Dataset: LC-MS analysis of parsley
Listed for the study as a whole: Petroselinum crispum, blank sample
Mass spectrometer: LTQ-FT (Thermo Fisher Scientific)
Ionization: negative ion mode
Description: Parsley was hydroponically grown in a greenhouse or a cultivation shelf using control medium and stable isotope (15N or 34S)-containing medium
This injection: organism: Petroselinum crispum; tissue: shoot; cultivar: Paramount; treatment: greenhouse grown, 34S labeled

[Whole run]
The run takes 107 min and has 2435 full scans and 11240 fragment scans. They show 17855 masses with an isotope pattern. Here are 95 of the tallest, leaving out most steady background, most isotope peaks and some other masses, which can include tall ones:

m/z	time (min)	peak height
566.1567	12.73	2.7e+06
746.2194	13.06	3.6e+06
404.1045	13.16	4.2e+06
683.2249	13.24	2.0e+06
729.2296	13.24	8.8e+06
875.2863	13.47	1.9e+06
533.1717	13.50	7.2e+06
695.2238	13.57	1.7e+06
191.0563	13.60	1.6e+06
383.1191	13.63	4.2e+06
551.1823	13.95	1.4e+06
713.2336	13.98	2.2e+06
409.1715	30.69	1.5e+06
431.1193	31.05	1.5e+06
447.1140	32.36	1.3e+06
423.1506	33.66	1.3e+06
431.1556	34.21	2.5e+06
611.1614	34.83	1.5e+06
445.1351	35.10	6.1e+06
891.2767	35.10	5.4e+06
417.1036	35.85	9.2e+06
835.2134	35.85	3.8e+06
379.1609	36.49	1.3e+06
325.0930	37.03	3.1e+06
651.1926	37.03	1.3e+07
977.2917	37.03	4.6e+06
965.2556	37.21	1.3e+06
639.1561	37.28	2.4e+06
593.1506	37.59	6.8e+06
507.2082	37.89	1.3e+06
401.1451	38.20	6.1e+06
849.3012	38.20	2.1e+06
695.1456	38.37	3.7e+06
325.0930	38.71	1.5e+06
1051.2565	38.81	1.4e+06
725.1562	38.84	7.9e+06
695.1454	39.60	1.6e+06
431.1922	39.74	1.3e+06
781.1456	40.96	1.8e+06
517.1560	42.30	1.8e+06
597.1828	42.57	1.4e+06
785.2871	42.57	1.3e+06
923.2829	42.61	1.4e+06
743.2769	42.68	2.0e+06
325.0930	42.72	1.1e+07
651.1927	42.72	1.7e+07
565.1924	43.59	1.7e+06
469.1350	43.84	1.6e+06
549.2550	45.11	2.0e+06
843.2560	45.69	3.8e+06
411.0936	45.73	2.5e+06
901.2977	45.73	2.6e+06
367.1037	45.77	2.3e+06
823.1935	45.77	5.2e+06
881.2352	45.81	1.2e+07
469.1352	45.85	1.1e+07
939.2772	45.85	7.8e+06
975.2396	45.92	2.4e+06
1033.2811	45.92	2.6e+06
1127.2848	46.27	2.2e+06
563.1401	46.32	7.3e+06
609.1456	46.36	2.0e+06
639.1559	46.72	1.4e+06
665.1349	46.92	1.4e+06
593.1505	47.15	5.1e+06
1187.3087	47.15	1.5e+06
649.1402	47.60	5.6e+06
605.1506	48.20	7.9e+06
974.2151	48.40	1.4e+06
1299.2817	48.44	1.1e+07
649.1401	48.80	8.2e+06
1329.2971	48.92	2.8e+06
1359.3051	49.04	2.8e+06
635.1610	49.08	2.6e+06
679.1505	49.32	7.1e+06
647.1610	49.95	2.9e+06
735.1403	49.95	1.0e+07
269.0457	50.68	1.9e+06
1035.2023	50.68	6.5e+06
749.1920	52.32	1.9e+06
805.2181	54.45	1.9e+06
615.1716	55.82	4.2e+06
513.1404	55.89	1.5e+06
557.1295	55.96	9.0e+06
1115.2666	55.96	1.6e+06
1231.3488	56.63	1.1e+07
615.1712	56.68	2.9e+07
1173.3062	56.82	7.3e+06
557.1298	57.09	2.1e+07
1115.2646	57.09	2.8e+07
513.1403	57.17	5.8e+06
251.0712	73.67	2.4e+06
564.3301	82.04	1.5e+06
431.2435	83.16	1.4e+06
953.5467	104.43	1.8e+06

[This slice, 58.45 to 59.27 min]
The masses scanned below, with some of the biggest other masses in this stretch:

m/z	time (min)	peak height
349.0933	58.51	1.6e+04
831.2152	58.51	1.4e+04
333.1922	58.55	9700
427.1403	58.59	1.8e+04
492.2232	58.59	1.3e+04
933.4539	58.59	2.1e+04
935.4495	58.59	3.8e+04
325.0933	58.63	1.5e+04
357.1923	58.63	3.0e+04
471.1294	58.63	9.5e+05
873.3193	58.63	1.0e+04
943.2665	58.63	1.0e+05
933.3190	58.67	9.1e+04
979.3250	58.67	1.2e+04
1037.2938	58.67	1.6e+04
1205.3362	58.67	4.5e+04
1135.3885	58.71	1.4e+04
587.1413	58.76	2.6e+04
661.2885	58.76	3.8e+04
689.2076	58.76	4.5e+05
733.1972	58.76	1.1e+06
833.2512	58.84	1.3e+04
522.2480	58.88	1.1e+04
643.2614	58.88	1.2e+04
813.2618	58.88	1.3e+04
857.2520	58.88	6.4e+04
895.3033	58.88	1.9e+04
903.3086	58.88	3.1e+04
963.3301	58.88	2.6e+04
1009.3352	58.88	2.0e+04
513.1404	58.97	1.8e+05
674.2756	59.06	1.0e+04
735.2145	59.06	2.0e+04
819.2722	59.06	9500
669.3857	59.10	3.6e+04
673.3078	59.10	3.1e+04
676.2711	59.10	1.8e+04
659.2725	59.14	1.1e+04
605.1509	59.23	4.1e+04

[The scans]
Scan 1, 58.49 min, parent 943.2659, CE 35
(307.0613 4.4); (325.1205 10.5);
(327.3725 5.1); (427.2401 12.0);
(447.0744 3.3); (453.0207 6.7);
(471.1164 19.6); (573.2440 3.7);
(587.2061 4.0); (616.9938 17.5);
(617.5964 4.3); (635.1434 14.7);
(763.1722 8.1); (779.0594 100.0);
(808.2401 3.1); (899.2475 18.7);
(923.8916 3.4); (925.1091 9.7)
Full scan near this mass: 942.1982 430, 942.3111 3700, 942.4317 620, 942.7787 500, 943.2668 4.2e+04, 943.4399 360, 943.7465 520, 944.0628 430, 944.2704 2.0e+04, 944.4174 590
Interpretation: Best ion formula, uncertain: C48H47O20-. This scan alone may not settle the call. Much of the strong signal is not assigned to this ion.

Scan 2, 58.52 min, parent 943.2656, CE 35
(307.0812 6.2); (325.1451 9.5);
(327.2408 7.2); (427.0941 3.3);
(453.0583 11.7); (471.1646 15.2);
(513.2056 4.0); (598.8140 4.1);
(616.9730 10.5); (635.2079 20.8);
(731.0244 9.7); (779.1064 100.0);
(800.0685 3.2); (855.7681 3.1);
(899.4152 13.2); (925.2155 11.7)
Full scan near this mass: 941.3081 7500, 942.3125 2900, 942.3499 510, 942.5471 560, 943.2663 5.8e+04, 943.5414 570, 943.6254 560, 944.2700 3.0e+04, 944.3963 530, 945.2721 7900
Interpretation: Best ion formula, uncertain: C48H47O20-. This scan alone may not settle the call.

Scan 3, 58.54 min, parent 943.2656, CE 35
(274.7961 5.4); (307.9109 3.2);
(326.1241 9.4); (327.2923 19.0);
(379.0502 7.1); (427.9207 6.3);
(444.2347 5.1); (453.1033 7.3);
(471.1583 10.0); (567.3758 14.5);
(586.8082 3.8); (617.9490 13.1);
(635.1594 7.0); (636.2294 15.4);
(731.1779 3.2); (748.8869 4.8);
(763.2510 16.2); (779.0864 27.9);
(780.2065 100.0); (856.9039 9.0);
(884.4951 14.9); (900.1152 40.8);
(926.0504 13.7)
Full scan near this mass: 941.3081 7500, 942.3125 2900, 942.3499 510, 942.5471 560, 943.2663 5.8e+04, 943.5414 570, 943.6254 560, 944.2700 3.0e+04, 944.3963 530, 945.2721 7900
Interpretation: Assigned ions: 635.1594 C29H31O16-, 453.1033 C20H21O12-, 379.0502 C13H15O13-. Best ion formula, uncertain: C48H47O20-.

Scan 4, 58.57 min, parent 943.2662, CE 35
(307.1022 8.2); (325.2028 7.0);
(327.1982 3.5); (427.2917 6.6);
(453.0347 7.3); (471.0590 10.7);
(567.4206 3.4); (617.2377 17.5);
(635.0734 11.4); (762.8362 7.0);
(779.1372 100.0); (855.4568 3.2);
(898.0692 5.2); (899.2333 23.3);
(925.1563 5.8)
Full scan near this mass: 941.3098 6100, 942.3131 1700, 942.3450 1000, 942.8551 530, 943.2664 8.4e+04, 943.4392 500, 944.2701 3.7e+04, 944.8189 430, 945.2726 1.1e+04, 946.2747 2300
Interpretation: Best ion formula, uncertain: C48H47O20-. This scan alone may not settle the call. Much of the strong signal is not assigned to this ion.

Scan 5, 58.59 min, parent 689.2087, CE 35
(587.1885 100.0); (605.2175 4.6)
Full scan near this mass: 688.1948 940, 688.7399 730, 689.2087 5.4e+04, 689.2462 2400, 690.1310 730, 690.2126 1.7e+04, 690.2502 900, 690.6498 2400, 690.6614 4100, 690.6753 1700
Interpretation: Best ion formula, uncertain: C33H37O16-. This scan alone may not settle the call. Much of the strong signal is not assigned to this ion.

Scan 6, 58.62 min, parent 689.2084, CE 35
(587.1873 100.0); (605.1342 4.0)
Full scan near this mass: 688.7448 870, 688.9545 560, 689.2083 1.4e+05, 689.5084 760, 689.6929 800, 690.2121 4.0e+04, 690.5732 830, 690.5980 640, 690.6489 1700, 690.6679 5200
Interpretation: Best ion formula, uncertain: C33H37O16-. This scan alone may not settle the call. Much of the strong signal is not assigned to this ion.

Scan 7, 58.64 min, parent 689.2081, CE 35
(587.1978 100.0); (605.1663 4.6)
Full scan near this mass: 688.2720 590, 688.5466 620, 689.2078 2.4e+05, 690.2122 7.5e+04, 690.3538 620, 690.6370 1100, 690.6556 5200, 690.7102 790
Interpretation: Best ion formula, uncertain: C33H37O16-. This scan alone may not settle the call.

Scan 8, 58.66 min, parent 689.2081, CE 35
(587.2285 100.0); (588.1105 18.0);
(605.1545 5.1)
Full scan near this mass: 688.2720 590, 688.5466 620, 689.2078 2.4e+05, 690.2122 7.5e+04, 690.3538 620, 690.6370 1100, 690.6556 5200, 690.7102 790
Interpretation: Best ion formula, uncertain: C33H37O16-. This scan alone may not settle the call. Much of the strong signal is not assigned to this ion.

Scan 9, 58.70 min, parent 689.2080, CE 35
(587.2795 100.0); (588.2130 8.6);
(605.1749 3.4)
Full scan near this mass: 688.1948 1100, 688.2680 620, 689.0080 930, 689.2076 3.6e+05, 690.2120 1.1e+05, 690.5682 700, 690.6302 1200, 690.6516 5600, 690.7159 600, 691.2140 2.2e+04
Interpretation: Best ion formula, uncertain: C33H37O16-. This scan alone may not settle the call. Much of the strong signal is not assigned to this ion.

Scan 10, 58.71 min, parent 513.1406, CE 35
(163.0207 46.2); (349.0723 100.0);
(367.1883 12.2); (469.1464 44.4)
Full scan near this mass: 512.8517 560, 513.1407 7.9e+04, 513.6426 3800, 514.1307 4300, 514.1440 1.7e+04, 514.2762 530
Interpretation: Composition C26H25O11-; not identified further. This scan alone may not settle the call.

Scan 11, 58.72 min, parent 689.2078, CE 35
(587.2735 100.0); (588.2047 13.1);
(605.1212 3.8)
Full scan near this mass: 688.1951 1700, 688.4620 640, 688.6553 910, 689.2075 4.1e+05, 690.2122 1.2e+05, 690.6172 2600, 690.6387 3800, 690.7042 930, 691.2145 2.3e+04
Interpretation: Best ion formula, uncertain: C33H37O16-. This scan alone may not settle the call. Much of the strong signal is not assigned to this ion.

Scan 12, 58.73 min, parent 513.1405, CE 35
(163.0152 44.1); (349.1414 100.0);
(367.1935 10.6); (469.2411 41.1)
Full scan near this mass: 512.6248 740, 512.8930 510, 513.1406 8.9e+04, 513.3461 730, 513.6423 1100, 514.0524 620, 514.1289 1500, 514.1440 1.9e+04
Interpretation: Composition C26H25O11-; not identified further. This scan alone may not settle the call.

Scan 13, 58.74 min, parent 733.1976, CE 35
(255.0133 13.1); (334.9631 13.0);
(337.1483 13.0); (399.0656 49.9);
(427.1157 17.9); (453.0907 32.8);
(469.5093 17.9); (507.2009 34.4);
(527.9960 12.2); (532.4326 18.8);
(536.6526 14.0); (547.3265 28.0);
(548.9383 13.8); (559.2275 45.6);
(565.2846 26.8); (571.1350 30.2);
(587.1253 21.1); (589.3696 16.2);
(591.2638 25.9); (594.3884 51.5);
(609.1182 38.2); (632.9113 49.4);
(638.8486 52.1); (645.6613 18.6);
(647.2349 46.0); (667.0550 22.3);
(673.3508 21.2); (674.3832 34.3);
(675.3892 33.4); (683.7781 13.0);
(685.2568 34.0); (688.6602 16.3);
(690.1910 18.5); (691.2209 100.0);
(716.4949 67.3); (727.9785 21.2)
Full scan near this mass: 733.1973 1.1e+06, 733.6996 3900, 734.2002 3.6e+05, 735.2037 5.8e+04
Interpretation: Assigned product ions: 587.1253 C24H27O17-, 507.2009 C29H31O8-, 453.0907 C16H21O15-. Best ion formula, uncertain: C34H37O18-. Much of the strong signal is not assigned to this ion.

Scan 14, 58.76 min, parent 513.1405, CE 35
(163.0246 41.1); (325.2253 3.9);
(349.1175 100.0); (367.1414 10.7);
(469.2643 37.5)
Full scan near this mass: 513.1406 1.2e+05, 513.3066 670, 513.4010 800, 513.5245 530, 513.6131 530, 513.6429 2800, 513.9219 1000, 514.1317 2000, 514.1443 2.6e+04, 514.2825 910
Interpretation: Composition C26H25O11-; not identified further. This scan alone may not settle the call.

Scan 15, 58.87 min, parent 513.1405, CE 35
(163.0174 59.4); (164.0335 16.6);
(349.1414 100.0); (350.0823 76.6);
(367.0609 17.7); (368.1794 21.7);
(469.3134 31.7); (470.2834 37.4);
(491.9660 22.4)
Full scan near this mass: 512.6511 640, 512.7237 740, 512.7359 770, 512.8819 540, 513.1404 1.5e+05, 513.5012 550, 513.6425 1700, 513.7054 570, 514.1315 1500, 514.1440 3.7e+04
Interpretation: Composition C26H25O11-; not identified further. This scan alone may not settle the call.

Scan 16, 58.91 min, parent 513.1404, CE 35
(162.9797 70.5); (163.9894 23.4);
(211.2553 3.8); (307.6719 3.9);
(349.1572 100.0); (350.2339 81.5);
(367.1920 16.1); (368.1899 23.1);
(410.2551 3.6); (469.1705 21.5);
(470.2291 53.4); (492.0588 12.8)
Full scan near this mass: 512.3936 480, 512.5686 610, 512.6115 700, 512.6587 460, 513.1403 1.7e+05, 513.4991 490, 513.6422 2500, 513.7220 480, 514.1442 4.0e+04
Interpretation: Composition C26H25O11-; not identified further. This scan alone may not settle the call. Much of the strong signal is not assigned to this ion.

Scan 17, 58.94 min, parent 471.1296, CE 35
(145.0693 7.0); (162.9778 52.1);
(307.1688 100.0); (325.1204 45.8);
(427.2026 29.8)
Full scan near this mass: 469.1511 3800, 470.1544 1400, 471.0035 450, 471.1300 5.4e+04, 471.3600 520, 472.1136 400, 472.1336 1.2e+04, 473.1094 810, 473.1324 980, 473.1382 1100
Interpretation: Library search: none. Candidate ion formulas, none certain: C23H21F2N4O3S-, score 0.32.

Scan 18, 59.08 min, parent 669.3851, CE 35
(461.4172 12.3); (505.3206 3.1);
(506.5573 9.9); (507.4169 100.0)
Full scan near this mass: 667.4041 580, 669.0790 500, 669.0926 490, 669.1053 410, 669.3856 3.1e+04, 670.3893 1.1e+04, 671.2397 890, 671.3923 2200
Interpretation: Best ion formula, uncertain: C35H57O12-. This scan alone may not settle the call. Much of the strong signal is not assigned to this ion.

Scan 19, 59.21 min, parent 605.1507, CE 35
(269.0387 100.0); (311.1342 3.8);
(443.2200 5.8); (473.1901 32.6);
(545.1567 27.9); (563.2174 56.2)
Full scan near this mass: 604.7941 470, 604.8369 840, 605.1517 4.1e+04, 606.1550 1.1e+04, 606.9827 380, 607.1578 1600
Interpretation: Composition C28H29O15-; not identified further. This scan alone may not settle the call. Much of the strong signal is not assigned to this ion.

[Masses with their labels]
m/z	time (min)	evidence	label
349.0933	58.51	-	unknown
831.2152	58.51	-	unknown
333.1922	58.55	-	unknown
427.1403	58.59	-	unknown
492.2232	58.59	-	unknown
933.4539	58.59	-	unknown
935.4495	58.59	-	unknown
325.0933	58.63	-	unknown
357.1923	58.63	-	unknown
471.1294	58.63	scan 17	unknown
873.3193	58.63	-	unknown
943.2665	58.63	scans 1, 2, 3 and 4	tentatively C48H47O20- (the spectrum may be mixed)
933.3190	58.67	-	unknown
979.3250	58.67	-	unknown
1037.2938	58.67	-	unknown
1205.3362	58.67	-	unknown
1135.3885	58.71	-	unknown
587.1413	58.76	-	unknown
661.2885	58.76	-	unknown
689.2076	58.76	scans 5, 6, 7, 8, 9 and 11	tentatively C33H37O16- (the spectrum may be mixed)
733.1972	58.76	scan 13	tentatively C34H37O18- (the spectrum may be mixed)
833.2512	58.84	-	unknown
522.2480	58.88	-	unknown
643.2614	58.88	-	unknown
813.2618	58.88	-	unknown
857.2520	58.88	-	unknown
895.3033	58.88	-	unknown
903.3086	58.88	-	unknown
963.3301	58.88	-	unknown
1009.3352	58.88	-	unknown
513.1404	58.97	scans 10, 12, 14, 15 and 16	probably C26H25O11-
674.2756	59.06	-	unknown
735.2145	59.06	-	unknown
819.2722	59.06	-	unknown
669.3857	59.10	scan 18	tentatively C35H57O12- (the spectrum may be mixed)
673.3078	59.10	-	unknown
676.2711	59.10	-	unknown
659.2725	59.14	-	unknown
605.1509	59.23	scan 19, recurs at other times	probably C28H29O15- (the spectrum may be mixed) (perhaps background, or a peak's tail)